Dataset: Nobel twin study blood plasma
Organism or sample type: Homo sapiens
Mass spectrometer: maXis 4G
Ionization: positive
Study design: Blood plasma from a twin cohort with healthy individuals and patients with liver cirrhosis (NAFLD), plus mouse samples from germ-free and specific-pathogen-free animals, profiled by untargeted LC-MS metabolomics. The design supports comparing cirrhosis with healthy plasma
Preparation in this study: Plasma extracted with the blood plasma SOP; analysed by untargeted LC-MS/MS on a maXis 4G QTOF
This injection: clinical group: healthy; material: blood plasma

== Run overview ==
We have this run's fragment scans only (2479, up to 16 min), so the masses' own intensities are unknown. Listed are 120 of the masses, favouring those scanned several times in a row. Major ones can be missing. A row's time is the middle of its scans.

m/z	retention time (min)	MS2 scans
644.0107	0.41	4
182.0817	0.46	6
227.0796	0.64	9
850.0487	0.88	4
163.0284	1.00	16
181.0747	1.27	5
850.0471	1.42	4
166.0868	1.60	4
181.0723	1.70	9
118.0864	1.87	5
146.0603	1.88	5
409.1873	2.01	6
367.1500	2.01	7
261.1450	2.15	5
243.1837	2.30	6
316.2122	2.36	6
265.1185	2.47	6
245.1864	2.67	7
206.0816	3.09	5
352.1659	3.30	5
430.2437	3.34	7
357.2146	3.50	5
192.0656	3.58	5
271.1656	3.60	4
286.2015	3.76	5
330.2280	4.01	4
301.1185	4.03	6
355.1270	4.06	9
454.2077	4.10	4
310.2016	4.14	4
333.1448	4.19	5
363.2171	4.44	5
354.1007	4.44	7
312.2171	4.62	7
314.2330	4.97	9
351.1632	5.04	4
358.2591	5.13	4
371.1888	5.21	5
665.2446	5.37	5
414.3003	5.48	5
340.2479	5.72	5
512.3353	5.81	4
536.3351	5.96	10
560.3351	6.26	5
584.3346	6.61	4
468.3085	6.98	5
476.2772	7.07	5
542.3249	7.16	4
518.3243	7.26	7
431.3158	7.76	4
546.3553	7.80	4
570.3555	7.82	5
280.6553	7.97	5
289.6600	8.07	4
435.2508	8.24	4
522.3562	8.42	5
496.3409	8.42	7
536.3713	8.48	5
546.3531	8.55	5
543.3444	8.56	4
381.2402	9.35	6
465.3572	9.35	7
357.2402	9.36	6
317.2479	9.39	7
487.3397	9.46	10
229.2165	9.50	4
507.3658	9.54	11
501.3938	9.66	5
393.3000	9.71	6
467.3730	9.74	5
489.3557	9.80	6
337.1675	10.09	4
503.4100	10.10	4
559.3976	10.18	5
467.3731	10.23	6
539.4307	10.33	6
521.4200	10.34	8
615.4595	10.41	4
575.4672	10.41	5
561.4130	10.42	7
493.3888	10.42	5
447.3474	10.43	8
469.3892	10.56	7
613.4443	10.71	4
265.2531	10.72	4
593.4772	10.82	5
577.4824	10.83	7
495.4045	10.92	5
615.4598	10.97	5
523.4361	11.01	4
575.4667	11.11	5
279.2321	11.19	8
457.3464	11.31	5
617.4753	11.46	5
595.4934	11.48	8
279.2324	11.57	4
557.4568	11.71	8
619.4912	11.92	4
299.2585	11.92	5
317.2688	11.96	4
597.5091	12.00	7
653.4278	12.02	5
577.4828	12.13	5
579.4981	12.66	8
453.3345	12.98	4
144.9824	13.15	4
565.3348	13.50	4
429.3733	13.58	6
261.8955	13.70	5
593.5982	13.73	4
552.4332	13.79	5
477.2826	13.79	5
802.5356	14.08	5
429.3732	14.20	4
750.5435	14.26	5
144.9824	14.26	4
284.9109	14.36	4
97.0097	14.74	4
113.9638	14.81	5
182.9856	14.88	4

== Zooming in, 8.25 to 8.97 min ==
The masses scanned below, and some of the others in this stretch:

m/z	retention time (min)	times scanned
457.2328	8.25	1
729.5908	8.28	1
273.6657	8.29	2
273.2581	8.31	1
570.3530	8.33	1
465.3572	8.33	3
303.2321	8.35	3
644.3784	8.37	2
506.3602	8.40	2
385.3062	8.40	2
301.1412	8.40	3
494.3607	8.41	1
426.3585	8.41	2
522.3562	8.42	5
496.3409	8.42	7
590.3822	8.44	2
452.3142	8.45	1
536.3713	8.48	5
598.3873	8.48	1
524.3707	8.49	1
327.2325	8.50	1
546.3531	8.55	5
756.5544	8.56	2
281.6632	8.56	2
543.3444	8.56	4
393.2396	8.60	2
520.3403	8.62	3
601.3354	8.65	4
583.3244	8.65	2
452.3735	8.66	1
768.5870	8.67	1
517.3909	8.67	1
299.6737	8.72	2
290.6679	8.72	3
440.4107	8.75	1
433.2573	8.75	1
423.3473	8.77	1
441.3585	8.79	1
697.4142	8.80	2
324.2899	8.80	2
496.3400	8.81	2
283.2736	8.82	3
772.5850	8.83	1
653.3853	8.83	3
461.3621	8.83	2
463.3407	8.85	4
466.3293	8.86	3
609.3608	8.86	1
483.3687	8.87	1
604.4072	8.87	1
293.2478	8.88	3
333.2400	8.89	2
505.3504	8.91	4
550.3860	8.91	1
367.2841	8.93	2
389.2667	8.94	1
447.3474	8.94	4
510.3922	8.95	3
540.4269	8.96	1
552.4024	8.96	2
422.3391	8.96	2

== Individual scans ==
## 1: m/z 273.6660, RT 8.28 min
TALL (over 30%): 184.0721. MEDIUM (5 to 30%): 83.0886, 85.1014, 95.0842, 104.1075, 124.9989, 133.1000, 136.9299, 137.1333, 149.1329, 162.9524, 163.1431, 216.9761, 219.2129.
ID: Likely inorganic or metal-containing ion. A better scan would help confirm this. Estimated probability 0.77.

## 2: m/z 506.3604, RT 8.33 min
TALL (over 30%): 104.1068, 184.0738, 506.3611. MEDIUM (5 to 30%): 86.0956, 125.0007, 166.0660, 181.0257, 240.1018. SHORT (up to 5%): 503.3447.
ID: Tentatively the lipid LPC O-18:2 (C26H52NO6P, [M+H]+). Estimated probability 0.50.
Annotated peaks: 86.0956 = C5H12N+; 104.1068 = C5H14NO+; 125.0007 = C2H6O4P+; 166.0660 = C12H8N+; 181.0257 = C5H10O5P+; 184.0738 = C5H15NO4P+; 506.3611 = C26H53NO6P+ precursor

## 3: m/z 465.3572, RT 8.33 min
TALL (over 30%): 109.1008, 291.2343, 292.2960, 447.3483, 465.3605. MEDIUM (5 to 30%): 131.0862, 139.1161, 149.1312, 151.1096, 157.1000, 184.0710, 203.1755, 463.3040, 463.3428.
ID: Best ion formula, uncertain: C28H49O5+.

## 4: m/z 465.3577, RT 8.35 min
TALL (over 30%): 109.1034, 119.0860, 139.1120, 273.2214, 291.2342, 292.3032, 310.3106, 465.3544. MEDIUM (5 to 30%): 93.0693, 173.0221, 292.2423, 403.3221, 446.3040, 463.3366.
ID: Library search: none. No confident formula. Small ions: 139.1120 C9H15O+, 119.0860 C9H11+, 93.0693 C7H9+.

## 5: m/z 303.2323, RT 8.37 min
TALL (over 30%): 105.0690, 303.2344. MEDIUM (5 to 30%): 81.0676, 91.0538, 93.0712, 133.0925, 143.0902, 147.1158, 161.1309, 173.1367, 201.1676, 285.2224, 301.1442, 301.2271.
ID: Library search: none. No confident formula. Precursor loses H2O to 285.2224. Small ions: 91.0538 C7H7+.

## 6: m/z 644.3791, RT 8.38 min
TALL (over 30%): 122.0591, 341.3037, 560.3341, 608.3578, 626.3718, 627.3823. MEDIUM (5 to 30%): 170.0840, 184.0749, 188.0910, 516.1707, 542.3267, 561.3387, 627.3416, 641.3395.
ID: Best ion formula, uncertain: C36H54NO9+. Estimated probability 0.59.
Candidates for C36H53NO9 [M+H]+, with the chance of each: CNCCC(C)C(C)C(O)C1OC2CC3(O)C4=CC(=O)C5C(c6cc(O)cc(O)c6)C(O)C(O)CC5(C)C4CCC3(C)C2C1(C)O 0.14; CNCCC(C)C(C)C(O)C1OC2CC3(O)C4=CC(=O)C5C(c6ccc(O)c(O)c6)C(O)C(O)CC5(C)C4CCC3(C)C2C1(C)O 0.09; other 0.77
Annotated peaks: 184.0749 = C12H10NO+; 188.0910 = C8H14NO4+; 341.3037 = C21H41O3+; 542.3267 = C35H44NO4+; 560.3341 = C32H48O8+•; 608.3578 = C36H50NO7+ loss of 2 H2O; 626.3718 = C36H52NO8+ loss of H2O

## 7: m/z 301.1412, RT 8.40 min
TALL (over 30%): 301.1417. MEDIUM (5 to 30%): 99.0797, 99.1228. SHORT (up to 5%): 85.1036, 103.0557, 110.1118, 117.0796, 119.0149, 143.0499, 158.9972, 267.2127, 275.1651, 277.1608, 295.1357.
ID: Best ion formula, uncertain: C16H22NaO4+.

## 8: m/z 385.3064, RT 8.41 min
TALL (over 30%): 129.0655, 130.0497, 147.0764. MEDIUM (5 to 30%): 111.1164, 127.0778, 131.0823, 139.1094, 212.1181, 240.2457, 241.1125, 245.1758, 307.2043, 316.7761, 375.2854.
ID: Likely Gln-C16:0, CCCCCCCCCCCCCCCC(=O)NC(CCC(N)=O)C(=O)O or a close isomer (C21H40N2O4, [M+H]+).

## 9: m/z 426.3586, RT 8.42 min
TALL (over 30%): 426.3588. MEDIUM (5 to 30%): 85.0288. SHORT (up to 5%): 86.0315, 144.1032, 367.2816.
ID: Ion formula C25H48NO4+; adduct and structure open. Estimated probability 0.98. Class: Fatty Acyls. A better scan would help confirm this.
Annotated peaks: 85.0288 = C4H5O2+; 426.3588 = C25H48NO4+ precursor

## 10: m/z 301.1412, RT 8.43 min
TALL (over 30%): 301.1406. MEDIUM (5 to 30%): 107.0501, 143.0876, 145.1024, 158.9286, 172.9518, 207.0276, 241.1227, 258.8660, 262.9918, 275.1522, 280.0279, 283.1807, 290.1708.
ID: Best ion formula, uncertain: C16H22NaO4+.

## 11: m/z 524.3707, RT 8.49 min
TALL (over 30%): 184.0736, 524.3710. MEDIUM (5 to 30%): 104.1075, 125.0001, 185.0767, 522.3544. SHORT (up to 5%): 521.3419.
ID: Fragments are those of a lysophosphatidylcholine. Mass fits LPC 18:0, C26H54NO7P, as [M+H]+.
Annotated peaks: 104.1075 = C5H14NO+; 125.0001 = C2H6O4P+; 184.0736 = C5H15NO4P+; 524.3710 = C26H55NO7P+ precursor

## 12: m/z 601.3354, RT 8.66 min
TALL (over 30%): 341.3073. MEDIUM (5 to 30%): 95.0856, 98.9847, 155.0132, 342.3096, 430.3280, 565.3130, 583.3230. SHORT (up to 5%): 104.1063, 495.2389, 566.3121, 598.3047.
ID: Ion formula C27H54O12P+; adduct and structure open. A better scan would help confirm this.

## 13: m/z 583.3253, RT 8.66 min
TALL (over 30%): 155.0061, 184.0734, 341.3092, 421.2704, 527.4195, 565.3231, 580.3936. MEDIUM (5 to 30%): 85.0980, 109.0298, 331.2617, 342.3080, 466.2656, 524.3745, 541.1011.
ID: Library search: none. No confident formula.

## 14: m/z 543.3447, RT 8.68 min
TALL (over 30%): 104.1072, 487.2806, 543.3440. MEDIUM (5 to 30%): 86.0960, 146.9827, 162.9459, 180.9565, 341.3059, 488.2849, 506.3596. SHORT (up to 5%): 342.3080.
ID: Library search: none. No confident formula. Precursor loses C4H8 to 487.2806. Small ions: 104.1072 C5H14NO+, 86.0960 C5H12N+.

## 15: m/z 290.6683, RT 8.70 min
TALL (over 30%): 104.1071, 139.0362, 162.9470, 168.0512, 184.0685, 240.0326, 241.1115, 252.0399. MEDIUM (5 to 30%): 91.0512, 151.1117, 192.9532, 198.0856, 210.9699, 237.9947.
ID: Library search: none. No confident formula.

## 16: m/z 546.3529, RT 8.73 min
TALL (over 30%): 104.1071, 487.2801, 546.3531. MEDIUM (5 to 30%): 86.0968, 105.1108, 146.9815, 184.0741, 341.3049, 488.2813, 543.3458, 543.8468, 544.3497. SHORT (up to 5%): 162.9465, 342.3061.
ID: This mass peaks at the same time as that of scan 11, and the two masses fit one molecule, C26H54NO7P, as [M+H]+ there and [M+Na]+ here. Tentatively the lipid LPC 18:0 (C26H54NO7P, [M+Na]+). Estimated probability 0.54.
Annotated peaks: 86.0968 = C5H12N+; 104.1071 = C5H14NO+; 146.9815 = C2H5NaO4P+; 341.3049 = C21H41O3+; 487.2801 = C23H45NaO7P+ loss of C3H9N

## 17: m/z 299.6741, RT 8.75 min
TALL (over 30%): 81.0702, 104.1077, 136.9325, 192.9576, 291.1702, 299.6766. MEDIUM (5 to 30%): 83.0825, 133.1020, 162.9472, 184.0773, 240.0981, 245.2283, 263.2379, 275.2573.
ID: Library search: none. No confident formula. Small ions: 81.0702 C6H9+.

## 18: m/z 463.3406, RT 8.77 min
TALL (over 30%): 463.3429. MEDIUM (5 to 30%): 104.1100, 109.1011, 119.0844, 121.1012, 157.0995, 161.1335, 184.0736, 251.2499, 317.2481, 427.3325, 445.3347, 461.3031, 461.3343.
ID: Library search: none. No confident formula. Small ions: 121.1012 C9H13+, 109.1011 C8H13+.

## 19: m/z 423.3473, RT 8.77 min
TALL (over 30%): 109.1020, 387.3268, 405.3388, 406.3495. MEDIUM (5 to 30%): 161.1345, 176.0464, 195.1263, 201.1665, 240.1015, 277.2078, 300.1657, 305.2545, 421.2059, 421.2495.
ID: Best ion formula, uncertain: C26H47O4+. Some main peaks are unassigned, so the spectrum may be mixed.

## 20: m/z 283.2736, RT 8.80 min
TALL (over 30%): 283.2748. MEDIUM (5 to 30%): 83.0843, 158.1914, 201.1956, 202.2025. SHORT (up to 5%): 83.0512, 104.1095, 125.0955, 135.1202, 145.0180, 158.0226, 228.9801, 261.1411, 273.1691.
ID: [M+H]+ of C17H34N2O; a weak lead is n-cyclohexyl-n'-decylurea, CCCCCCCCCCNC(=O)NC1CCCCC1 or something close to it. Estimated probability 0.65.
Annotated peaks: 125.0955 = C8H13O+ loss of C9H22N2; 158.1914 = C10H24N+ loss of C7H11NO; 201.1956 = C11H25N2O+ loss of C6H10; 283.2748 = C17H35N2O+ precursor

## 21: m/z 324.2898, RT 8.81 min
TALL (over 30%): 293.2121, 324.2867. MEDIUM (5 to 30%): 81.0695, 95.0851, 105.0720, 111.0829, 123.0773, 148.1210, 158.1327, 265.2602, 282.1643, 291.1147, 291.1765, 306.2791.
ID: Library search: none. No confident formula. Precursor loses H2O to 306.2791. Small ions: 95.0851 C7H11+, 81.0695 C6H9+.

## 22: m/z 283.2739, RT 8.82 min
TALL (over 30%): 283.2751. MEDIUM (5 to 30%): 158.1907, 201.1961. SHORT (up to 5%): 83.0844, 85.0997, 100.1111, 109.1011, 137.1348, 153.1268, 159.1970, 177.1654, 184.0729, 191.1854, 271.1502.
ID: [M+H]+ of C17H34N2O; a weak lead is n-cyclohexyl-n'-decylurea, CCCCCCCCCCNC(=O)NC1CCCCC1 or something close to it. Estimated probability 0.68.
Annotated peaks: 109.1011 = C8H13+ loss of C9H22N2O; 153.1268 = C10H17O+ loss of C7H18N2; 158.1907 = C10H24N+ loss of C7H11NO; 201.1961 = C11H25N2O+ loss of C6H10; 283.2751 = C17H35N2O+ precursor

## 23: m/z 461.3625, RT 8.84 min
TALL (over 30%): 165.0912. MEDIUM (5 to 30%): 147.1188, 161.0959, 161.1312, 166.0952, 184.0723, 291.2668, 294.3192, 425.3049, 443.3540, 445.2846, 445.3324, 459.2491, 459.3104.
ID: Ion C29H49O4+, likely [M+H]+ of C29H48O4; structure open. Estimated probability 0.86. Class: Prenol lipids.
Candidates for C29H48O4 [M+H]+, with the chance of each: 13'-carboxy-alpha-tocopherol, Cc1c(C)c2c(c(C)c1O)CCC(C)(CCCC(C)CCCC(C)CCCC(C)C(=O)O)O2 0.48; other 0.52
Annotated peaks: 161.0959 = C11H13O+; 165.0912 = C10H13O2+; 443.3540 = C29H47O3+ loss of H2O; 445.3324 = C28H45O4+ loss of CH4

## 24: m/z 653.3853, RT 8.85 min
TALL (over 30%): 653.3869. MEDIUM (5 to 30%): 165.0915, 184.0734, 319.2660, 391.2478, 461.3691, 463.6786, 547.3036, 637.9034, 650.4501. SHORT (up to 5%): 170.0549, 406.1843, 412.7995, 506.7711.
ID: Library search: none. No confident formula.

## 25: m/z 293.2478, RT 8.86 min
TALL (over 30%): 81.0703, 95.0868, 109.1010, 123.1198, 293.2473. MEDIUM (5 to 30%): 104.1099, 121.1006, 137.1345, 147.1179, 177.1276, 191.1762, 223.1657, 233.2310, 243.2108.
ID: Ion formula C19H33O2+; adduct and structure open.

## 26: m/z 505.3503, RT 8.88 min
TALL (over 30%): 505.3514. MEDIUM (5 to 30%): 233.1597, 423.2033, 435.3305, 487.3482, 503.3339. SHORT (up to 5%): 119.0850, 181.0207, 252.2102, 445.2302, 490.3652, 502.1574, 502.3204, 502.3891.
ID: Best ion formula, uncertain: C28H50NaO6+.

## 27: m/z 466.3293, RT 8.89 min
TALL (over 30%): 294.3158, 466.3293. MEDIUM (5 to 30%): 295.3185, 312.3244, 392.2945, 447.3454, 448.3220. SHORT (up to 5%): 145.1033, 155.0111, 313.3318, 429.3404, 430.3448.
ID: Tentatively the lipid LPE O-18:1 (C23H48NO6P, [M+H]+). A better scan would help confirm this. Estimated probability 0.69.
Annotated peaks: 155.0111 = C3H8O5P+; 294.3158 = C20H40N+ loss of C3H9O6P; 392.2945 = C20H43NO4P+ loss of C3H6O2; 466.3293 = C23H49NO6P+ precursor

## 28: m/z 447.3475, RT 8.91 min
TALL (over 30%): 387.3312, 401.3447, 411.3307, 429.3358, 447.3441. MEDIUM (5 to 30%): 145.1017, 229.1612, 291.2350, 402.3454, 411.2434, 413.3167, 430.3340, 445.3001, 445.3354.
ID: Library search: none. No confident formula. Precursor loses H2O to 429.3358. Small ions: 145.1017 C11H13+.

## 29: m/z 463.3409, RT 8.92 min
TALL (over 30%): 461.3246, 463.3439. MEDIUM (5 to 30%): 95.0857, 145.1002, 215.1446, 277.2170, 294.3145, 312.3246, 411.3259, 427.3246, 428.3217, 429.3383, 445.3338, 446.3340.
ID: Best ion formula, uncertain: C28H47O5+.

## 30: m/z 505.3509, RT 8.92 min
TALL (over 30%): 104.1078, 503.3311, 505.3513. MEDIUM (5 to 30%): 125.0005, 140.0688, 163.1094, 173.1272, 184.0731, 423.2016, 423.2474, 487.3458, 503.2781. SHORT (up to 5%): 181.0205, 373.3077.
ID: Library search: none. No confident formula. Precursor loses C5H8O4 to 373.3077. Small ions: 104.1078 C5H14NO+.

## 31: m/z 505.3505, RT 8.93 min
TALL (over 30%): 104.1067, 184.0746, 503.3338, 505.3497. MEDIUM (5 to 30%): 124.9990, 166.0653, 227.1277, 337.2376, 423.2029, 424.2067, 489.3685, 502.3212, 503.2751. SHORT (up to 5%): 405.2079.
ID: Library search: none. No confident formula. Small ions: 104.1067 C5H14NO+.

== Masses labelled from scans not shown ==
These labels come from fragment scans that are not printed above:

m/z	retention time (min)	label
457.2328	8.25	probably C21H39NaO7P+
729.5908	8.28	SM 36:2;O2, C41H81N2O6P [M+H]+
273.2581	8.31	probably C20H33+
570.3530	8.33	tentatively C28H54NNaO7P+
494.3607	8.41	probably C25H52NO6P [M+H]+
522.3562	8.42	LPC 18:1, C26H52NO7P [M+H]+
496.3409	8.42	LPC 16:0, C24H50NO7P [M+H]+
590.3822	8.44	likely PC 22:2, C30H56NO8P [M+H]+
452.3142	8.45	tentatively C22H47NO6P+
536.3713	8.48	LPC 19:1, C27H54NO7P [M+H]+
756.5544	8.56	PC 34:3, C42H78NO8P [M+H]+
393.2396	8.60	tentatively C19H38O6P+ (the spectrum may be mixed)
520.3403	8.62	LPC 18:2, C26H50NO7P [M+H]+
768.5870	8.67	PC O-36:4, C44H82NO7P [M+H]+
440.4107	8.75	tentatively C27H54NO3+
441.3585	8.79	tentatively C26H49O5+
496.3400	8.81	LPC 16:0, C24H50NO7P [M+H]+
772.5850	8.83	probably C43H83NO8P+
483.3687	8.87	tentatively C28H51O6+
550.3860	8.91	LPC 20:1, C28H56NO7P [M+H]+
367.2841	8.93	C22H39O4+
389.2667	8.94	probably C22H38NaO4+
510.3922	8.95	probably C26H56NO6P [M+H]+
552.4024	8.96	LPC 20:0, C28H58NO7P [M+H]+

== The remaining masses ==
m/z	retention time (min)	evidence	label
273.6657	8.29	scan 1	probably an inorganic or metal-containing ion
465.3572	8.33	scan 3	tentatively C28H49O5+
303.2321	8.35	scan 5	no label
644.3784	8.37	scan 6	tentatively C36H54NO9+
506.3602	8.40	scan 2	tentatively LPC O-18:2, C26H52NO6P [M+H]+
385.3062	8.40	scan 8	likely Gln-C16:0 or an isomer, C21H40N2O4 [M+H]+
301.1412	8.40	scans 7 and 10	tentatively C16H22NaO4+
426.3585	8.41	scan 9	probably C25H48NO4+
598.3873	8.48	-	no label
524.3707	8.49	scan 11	LPC 18:0, C26H54NO7P [M+H]+
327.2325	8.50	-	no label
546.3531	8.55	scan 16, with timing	probably [M+Na]+ of the molecule that gives 524.3707 (LPC 18:0)
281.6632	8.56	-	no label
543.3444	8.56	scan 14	no label
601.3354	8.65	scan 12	probably C27H54O12P+
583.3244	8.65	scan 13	no label
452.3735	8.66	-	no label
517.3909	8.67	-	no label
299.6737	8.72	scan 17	no label
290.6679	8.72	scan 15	no label
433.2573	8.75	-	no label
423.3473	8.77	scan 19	tentatively C26H47O4+ (the spectrum may be mixed)
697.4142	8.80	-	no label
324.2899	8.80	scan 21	no label
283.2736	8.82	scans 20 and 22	tentatively n-cyclohexyl-n'-decylurea or an isomer, C17H34N2O [M+H]+, usually a lab contaminant
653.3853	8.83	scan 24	no label
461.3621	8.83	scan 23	probably C29H48O4 [M+H]+
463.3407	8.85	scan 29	tentatively C28H47O5+
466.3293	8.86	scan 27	tentatively LPE O-18:1, C23H48NO6P [M+H]+
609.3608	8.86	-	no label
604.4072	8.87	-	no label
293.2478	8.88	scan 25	probably C19H33O2+
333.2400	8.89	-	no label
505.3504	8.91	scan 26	tentatively C28H50NaO6+
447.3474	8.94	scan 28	no label
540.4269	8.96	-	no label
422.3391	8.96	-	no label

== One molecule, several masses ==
- At 8.49 min, 2 masses probably come from one molecule, LPC 18:0 (C26H54NO7P): 524.3707 [M+H]+ and 546.3531 [M+Na]+.